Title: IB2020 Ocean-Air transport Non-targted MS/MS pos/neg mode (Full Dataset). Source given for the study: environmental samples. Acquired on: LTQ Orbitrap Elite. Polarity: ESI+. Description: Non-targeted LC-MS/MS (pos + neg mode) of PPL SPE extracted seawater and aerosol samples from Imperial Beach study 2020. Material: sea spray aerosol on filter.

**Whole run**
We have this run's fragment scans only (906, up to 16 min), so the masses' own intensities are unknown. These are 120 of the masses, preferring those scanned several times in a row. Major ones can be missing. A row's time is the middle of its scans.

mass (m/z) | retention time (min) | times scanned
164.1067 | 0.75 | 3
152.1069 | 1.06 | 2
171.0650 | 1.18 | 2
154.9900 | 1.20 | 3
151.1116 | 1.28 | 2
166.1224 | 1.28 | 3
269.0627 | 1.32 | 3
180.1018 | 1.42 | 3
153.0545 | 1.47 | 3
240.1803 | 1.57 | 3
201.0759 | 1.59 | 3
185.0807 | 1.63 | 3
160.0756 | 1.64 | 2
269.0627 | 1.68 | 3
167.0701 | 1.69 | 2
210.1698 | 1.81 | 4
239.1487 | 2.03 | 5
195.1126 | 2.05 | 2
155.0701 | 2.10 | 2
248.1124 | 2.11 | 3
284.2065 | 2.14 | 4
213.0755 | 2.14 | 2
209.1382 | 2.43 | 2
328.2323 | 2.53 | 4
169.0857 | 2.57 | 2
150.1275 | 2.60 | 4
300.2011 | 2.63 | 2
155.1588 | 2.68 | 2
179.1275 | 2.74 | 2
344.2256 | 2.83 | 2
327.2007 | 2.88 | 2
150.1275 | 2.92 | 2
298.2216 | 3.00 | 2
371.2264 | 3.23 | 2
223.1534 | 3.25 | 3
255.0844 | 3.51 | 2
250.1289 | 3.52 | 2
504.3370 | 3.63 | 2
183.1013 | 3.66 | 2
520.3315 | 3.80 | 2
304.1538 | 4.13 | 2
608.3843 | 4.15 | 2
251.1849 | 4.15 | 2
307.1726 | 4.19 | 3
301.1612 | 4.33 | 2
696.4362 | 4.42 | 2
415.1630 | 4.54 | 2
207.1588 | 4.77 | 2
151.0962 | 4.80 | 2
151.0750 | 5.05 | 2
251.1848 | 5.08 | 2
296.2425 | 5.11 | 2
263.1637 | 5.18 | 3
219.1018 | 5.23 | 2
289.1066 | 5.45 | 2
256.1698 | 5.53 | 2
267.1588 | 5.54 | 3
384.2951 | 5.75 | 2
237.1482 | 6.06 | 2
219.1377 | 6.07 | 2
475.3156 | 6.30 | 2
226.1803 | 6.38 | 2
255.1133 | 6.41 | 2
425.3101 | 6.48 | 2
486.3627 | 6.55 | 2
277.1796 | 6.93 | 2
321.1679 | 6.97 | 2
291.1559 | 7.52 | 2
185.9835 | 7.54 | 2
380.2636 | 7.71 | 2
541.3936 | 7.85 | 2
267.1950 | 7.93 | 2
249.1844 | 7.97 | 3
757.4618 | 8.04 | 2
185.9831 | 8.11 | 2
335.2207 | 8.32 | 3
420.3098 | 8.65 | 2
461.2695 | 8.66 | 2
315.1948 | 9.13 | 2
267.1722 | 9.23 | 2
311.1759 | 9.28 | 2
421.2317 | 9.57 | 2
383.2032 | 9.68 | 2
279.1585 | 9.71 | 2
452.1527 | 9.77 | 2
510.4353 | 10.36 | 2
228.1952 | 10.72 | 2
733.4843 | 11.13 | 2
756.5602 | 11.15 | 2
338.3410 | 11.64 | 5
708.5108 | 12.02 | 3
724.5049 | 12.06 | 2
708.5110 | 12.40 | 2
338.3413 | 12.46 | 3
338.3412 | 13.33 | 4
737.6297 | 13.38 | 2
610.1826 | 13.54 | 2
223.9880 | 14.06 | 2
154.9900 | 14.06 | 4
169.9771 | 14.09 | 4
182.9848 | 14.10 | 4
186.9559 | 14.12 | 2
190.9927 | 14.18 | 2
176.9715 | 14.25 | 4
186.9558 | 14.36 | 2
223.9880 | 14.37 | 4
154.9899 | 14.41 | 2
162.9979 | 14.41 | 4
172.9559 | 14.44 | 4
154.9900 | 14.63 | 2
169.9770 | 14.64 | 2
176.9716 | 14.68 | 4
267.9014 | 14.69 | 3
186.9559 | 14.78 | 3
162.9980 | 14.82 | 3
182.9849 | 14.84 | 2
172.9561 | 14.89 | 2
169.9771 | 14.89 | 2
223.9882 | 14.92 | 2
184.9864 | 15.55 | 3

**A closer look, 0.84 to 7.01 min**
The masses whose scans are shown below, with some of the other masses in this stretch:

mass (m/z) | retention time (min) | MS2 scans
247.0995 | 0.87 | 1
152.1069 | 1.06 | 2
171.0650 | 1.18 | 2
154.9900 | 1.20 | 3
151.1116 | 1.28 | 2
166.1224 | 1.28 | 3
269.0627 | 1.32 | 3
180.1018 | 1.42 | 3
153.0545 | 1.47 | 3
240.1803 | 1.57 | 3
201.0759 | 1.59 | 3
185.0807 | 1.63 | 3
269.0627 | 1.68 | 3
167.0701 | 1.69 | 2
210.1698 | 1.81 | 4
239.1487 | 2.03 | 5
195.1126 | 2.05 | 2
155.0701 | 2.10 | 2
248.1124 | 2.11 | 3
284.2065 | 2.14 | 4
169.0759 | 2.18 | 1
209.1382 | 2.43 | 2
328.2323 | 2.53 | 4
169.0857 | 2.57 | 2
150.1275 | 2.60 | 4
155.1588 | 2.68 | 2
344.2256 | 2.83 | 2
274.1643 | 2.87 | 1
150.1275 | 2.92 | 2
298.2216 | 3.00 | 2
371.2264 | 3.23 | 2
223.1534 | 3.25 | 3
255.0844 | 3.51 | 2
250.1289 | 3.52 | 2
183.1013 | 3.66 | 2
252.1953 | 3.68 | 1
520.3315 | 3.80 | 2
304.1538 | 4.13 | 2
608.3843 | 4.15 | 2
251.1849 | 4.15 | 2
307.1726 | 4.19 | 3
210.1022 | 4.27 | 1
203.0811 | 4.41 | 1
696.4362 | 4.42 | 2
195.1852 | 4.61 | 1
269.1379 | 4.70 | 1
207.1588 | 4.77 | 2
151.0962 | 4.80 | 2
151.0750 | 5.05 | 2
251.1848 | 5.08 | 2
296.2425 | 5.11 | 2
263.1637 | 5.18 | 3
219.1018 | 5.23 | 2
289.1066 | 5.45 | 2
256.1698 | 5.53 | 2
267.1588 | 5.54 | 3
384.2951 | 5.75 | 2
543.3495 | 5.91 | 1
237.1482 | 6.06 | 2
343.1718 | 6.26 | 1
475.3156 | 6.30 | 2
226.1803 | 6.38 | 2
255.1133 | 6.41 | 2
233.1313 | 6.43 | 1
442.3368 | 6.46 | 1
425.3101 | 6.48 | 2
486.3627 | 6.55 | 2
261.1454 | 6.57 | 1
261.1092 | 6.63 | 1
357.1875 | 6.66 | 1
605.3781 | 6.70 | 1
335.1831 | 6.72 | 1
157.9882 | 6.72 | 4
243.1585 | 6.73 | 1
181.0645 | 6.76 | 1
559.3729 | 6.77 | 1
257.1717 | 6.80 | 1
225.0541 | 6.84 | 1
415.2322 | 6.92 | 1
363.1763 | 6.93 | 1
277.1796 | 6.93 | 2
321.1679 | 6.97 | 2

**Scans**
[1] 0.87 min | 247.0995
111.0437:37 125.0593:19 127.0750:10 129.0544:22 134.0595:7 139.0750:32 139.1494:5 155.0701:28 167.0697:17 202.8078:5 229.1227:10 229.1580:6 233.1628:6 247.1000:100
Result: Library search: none. Formula candidates: C11H19O4S+ 0.56. The first would be C11H18O4S as [M+H]+. Assuming C11H19O4S+: fragment formulas: 167.0697 C9H11O3+, 155.0701 C8H11O3+, 139.0750 C8H11O2+, 129.0544 C6H9O3+, 127.0750 C7H11O2+, 125.0593 C7H9O2+, 111.0437 C6H7O2+.

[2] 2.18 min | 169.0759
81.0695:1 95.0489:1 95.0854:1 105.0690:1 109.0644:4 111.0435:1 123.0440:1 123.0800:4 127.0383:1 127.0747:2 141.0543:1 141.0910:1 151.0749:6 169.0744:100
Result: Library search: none. No confident formula. By mass alone: 95.0854 C7H11+, 81.0695 C6H9+.

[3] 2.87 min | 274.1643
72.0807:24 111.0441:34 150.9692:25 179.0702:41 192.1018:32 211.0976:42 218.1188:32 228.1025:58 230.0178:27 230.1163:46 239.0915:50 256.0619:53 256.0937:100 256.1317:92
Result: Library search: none. No confident formula. By mass alone: 111.0441 C6H7O2+, 72.0807 C4H10N+.

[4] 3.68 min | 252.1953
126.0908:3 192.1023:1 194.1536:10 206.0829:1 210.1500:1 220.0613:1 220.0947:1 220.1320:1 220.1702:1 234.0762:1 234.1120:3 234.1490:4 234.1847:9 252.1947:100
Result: Best ion formula, uncertain: C15H26NO2+. This spectrum alone may not be enough to confirm it.
Peak assignments: 126.0908 = C7H12NO+ | 194.1536 = C12H20NO+ | 234.1847 = C15H24NO+ | 252.1947 = C15H26NO2+ precursor

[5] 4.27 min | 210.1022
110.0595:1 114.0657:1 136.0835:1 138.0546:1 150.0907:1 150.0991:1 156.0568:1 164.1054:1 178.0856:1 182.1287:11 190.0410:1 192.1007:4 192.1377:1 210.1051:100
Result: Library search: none. No confident formula.

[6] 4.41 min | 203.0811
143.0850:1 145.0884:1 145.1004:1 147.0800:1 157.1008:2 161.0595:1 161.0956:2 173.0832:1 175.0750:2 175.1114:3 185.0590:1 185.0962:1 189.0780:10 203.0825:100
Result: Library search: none. Formula candidates: C11H11N2O2+ 0.82. Assuming C11H11N2O2+: peaks explained: 161.0595 C10H9O2+, 147.0800 C10H11O+.

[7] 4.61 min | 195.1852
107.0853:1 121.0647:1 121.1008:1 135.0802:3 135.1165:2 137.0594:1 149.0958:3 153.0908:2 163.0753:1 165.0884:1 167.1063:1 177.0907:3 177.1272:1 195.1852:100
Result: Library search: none. No confident formula. By mass alone: 135.1165 C10H15+, 121.1008 C9H13+, 107.0853 C8H11+.

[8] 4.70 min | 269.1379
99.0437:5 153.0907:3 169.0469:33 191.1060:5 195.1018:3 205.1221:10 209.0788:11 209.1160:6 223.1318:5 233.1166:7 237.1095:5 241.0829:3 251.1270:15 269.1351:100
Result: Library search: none. No confident formula. Precursor loses H2O to 251.1270, 2 H2O to 233.1166, C2H4O2 to 209.1160, CH2O2 + H2O to 205.1221. By mass alone: 153.0907 C9H13O2+, 99.0437 C5H7O2+.

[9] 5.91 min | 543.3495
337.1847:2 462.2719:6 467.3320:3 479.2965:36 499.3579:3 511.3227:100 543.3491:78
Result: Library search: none. Formula candidates: C27H52NaO9+ 0.54. The first would be C27H52O9 as [M+Na]+. Precursor loses CH4O to 511.3227.

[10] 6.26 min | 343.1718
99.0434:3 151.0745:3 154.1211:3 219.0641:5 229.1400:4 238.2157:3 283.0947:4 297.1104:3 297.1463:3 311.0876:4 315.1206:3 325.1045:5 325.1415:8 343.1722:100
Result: Best ion formula, uncertain: C15H28NaO7+. Another ion of the same compound would help confirm this.

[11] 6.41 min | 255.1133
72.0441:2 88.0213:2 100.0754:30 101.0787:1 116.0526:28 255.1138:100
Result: Tentatively diethylcarbamothioyl N,N-diethylcarbamate, CCN(CC)C(=O)OC(=S)N(CC)CC (C10H20N2O2S, [M+Na]+).
Peak assignments: 72.0441 = C3H6NO+ | 88.0213 = C3H6NS+ | 100.0754 = C5H10NO+ | 116.0526 = C5H10NS+ | 255.1138 = C10H20N2NaO2S+ precursor

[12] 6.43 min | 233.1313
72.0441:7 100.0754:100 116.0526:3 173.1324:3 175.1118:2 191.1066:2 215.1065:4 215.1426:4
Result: Elutes with scan 11, and the two masses fit one molecule, C10H20N2O2S, as [M+Na]+ there and [M+H]+ here. Without that clue: Ion formula C18H17+; adduct and structure open. Possibly formed in the source.

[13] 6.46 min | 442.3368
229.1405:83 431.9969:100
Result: Ion formula C21H48NO8+; adduct and structure open. This scan alone may not settle the call.

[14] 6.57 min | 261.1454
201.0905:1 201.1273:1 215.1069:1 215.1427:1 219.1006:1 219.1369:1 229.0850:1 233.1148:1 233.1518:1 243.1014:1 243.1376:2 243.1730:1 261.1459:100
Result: Best ion formula, uncertain: C14H22NaO3+.

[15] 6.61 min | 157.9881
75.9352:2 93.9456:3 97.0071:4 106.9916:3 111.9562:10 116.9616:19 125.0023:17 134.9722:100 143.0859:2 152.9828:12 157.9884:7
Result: Likely inorganic or metal-containing ion.

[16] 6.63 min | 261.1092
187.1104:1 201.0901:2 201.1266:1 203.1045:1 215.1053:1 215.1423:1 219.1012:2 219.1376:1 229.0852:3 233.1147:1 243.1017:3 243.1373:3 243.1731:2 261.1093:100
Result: Best ion formula, uncertain: C13H18NaO4+. This scan alone may not settle the call.

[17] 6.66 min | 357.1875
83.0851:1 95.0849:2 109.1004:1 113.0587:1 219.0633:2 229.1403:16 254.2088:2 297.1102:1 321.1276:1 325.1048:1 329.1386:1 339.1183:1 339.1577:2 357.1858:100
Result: Best ion formula, uncertain: C16H30NaO7+.
Peak assignments: 83.0851 = C6H11+ | 95.0849 = C7H11+ | 109.1004 = C8H13+ | 113.0587 = C6H9O2+ | 229.1403 = C10H22NaO4+ | 357.1858 = C16H30NaO7+ precursor

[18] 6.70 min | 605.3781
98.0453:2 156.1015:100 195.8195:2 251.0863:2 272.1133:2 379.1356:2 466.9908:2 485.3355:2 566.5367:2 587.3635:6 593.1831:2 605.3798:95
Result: Best ion formula, uncertain: C33H53N2O8+. This scan alone may not settle the call.
Peak assignments: 156.1015 = C8H14NO2+ | 605.3798 = C33H53N2O8+ precursor
Structure candidates for C33H52N2O8 [M+H]+, most likely first: CC(C)(C)OC(=O)N1CCCCC1CCOC(=O)C1C2C=CC(C2)C1C(=O)OCCC1CCCCN1C(=O)OC(C)(C)C 9% | CC(OC(=O)C1C2C=CC(C2)C1C(=O)OC(C)C1CCCCN1C(=O)OC(C)(C)C)C1CCCCN1C(=O)OC(C)(C)C 5% | something else 86%

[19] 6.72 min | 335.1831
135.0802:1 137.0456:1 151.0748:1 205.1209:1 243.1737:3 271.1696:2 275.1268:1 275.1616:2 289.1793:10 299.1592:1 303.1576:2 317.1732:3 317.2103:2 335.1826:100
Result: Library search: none. No confident formula. Precursor loses H2O to 317.1732, CH4O to 303.1576, C2H4O2 to 275.1616. By mass alone: 137.0456 C5H5N4O+, 135.0802 C9H11O+.

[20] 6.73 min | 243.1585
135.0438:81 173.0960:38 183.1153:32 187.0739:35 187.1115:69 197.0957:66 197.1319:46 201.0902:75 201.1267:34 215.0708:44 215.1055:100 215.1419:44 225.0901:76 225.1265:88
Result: Ion formula C13H23O4+; adduct and structure open. Another ion of the same compound would help confirm this.

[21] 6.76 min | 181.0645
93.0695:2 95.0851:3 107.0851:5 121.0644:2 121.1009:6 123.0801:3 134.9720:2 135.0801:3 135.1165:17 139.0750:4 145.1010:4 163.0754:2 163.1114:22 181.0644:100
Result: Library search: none. No confident formula. By mass alone: 107.0851 C8H11+.

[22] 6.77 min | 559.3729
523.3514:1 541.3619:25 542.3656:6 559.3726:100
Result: Best ion formula, uncertain: C32H51N2O6+.
Peak assignments: 541.3619 = C32H49N2O5+ | 559.3726 = C32H51N2O6+ precursor
Structure candidates for C32H50N2O6 [M+H]+, most likely first: CC1CC(C)CC(C)C(O)C(C#N)=CC=CCC(C2CCCC2C(=O)N2CCOCC2)OC(=O)CC(O)C(C)C1 12% | CC1(C)CC(C(CC(=O)O)NC(=O)CON=C2C=C3CCC4C(CCC5(C)C4CCC5(C)O)C3(C)CC2)CCO1 4% | something else 84%

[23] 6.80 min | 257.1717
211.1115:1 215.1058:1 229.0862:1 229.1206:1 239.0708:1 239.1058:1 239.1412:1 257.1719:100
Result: Ion formula C12H26NaO4+; adduct and structure open. Another ion of the same compound would help confirm this.

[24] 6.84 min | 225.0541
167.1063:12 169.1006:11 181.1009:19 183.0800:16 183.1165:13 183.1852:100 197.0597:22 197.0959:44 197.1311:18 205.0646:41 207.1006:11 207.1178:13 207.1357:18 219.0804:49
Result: Best ion formula, uncertain: C14H9O3+. This spectrum alone may not be enough to confirm it.

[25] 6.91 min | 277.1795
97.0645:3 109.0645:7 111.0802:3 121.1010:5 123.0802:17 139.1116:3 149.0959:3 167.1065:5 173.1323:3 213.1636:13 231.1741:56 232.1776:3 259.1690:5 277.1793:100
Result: Tentatively 13-Keto-8(14)-Podocarpen-18-oic acid, CC1(C(=O)O)CCCC2(C)C3CCC(=O)C=C3CCC12 (C17H24O3, [M+H]+).
Peak assignments: 97.0645 = C6H9O+ | 109.0645 = C7H9O+ | 111.0802 = C7H11O+ | 121.1010 = C9H13+ | 123.0802 = C8H11O+ | 139.1116 = C9H15O+ | 149.0959 = C10H13O+ | 167.1065 = C10H15O2+ | 173.1323 = C13H17+ | 213.1636 = C16H21+ | 231.1741 = C16H23O+ | 259.1690 = C17H23O2+ | 277.1793 = C17H25O3+ precursor
Structure candidates for C17H24O3 [M+H]+, most likely first: 13-Keto-8(14)-Podocarpen-18-oic acid, CC1(C(=O)O)CCCC2(C)C3CCC(=O)C=C3CCC12 60% | CC1(C(=O)O)CCC2C(CCC3=CC(=O)CCC32C)C1 4% | CC(C)=C1CC(C)(C(=O)O)C23CCCC12CC(=O)CC3 3% | something else 33%

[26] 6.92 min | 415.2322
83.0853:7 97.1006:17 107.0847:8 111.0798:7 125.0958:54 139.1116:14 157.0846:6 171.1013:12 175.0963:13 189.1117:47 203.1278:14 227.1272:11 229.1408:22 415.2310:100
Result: Ion formula C21H35O8+; adduct and structure open. This scan alone may not settle the call.
Peak assignments: 83.0853 = C6H11+ | 97.1006 = C7H13+ | 107.0847 = C8H11+ | 111.0798 = C7H11O+ | 125.0958 = C8H13O+ | 139.1116 = C9H15O+ | 157.0846 = C8H13O3+ | 171.1013 = C9H15O3+ | 175.0963 = C8H15O4+ | 189.1117 = C9H17O4+ | 203.1278 = C10H19O4+ | 227.1272 = C12H19O4+ | 415.2310 = C21H35O8+ precursor

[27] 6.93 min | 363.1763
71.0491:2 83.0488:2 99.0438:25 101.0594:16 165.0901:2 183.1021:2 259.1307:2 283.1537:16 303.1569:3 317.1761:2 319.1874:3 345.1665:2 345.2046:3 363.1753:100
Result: Best ion formula, uncertain: C18H28NaO6+. This scan alone may not settle the call.
Peak assignments: 71.0491 = C4H7O+ | 83.0488 = C5H7O+ | 99.0438 = C5H7O2+ | 101.0594 = C5H9O2+ | 165.0901 = C10H13O2+ | 183.1021 = C10H15O3+ | 259.1307 = C14H20NaO3+ | 283.1537 = C15H23O5+ | 303.1569 = C16H24NaO4+ | 319.1874 = C17H28NaO4+ | 345.1665 = C18H26NaO5+ | 363.1753 = C18H28NaO6+ precursor

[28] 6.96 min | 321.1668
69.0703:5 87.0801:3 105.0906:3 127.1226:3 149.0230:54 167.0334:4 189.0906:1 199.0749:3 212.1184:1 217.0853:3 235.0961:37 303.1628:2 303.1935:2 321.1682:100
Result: C16H26NaO5+; most likely C16H26O5 as [M+Na]+. No structure assigned. This scan alone may not settle the call.
Peak assignments: 69.0703 = C5H9+ | 87.0801 = C5H11O+ | 105.0906 = C5H13O2+ | 149.0230 = C8H5O3+ | 167.0334 = C8H7O4+ | 321.1682 = C16H26NaO5+ precursor
Structure candidates for C16H26O5 [M+Na]+, most likely first: Artemether, COC1OC2OC3(C)CCC4C(C)CCC(C1C)C24OO3 7% | COC1OC2OC3(C)OC24C(CC3O)C(C)CCC4C1C 4% | something else 89%

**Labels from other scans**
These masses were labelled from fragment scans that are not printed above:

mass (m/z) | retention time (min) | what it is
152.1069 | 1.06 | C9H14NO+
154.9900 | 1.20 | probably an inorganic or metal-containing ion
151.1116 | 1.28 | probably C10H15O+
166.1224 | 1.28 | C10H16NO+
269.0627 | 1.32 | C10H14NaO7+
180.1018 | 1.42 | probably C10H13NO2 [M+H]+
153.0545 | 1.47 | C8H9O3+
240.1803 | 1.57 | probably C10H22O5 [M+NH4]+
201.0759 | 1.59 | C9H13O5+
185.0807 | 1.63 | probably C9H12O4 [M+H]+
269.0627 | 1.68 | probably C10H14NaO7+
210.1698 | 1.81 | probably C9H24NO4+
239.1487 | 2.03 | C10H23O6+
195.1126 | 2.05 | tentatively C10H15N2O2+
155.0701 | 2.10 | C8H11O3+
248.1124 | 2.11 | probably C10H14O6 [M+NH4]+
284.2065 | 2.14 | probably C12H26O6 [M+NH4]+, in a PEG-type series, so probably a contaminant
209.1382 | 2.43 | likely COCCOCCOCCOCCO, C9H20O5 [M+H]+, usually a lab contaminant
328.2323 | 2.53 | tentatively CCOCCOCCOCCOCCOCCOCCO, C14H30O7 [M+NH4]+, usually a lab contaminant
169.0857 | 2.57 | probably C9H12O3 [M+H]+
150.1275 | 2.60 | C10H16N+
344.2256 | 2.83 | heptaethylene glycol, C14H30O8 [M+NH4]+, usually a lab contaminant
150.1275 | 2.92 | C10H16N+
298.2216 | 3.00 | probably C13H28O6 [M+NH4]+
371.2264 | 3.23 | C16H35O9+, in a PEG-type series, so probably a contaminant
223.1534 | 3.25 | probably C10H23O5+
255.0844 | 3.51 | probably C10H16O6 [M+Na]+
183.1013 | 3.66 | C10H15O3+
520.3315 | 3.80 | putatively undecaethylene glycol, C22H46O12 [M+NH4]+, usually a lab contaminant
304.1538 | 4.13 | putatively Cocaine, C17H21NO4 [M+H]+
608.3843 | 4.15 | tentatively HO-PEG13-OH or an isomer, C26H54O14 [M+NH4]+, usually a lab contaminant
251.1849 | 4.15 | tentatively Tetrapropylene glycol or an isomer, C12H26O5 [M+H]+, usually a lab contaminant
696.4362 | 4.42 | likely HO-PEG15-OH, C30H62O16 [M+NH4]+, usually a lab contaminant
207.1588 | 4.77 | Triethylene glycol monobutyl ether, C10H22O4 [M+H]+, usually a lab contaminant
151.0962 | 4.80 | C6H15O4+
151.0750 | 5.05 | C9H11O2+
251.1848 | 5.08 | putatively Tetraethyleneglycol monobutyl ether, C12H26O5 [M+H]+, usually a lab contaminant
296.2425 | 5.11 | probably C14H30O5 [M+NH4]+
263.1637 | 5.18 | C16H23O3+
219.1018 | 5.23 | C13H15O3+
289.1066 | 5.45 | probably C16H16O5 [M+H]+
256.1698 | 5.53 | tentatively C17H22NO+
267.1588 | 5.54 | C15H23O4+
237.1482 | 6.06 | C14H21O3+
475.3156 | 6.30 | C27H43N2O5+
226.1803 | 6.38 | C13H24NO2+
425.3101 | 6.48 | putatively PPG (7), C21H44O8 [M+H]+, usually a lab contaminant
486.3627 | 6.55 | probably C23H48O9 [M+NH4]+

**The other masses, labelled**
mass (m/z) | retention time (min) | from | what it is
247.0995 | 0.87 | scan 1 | no label
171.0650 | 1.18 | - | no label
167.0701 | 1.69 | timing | probably [M+H-H2O]+ of the molecule that gives 185.0807 (C9H12O4)
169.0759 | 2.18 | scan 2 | no label
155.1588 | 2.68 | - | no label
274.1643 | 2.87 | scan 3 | no label
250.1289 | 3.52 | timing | probably [M+NH4]+ of the molecule that gives 255.0844 (C10H16O6)
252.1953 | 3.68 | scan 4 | tentatively C15H26NO2+
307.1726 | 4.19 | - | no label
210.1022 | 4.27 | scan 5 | no label
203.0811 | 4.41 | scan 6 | no label
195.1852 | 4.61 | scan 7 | no label
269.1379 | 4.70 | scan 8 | no label
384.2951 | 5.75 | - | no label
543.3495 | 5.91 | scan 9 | no label
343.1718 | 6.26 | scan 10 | tentatively C15H28NaO7+
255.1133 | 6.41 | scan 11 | tentatively diethylcarbamothioyl N,N-diethylcarbamate, C10H20N2O2S [M+Na]+
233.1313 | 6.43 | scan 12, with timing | probably C18H17+, though it may just be [M+H]+ of the molecule that gives 255.1133 (tentatively diethylcarbamothioyl N,N-diethylcarbamate)
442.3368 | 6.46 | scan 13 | probably C21H48NO8+
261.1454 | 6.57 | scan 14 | tentatively C14H22NaO3+
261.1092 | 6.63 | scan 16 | tentatively C13H18NaO4+
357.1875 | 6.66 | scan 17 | tentatively C16H30NaO7+
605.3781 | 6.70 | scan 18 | tentatively C33H53N2O8+
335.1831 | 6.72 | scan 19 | no label
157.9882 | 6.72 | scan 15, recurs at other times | probably an inorganic or metal-containing ion (perhaps background, or a peak's tail)
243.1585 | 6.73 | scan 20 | probably C13H23O4+
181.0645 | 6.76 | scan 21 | no label
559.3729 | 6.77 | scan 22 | tentatively C32H51N2O6+
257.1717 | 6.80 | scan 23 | probably C12H26NaO4+
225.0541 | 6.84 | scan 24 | tentatively C14H9O3+
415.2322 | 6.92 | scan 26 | probably C21H35O8+
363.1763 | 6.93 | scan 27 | tentatively C18H28NaO6+
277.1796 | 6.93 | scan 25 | tentatively 13-Keto-8(14)-Podocarpen-18-oic acid, C17H24O3 [M+H]+
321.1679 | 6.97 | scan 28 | probably C16H26O5 [M+Na]+

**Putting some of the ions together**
- At 1.63 min, 2 masses probably come from one molecule, C9H12O4: 185.0807 [M+H]+ and 167.0701 [M+H-H2O]+.
- At 3.51 min, 2 masses probably come from one molecule, C10H16O6: 255.0844 [M+Na]+ and 250.1289 [M+NH4]+.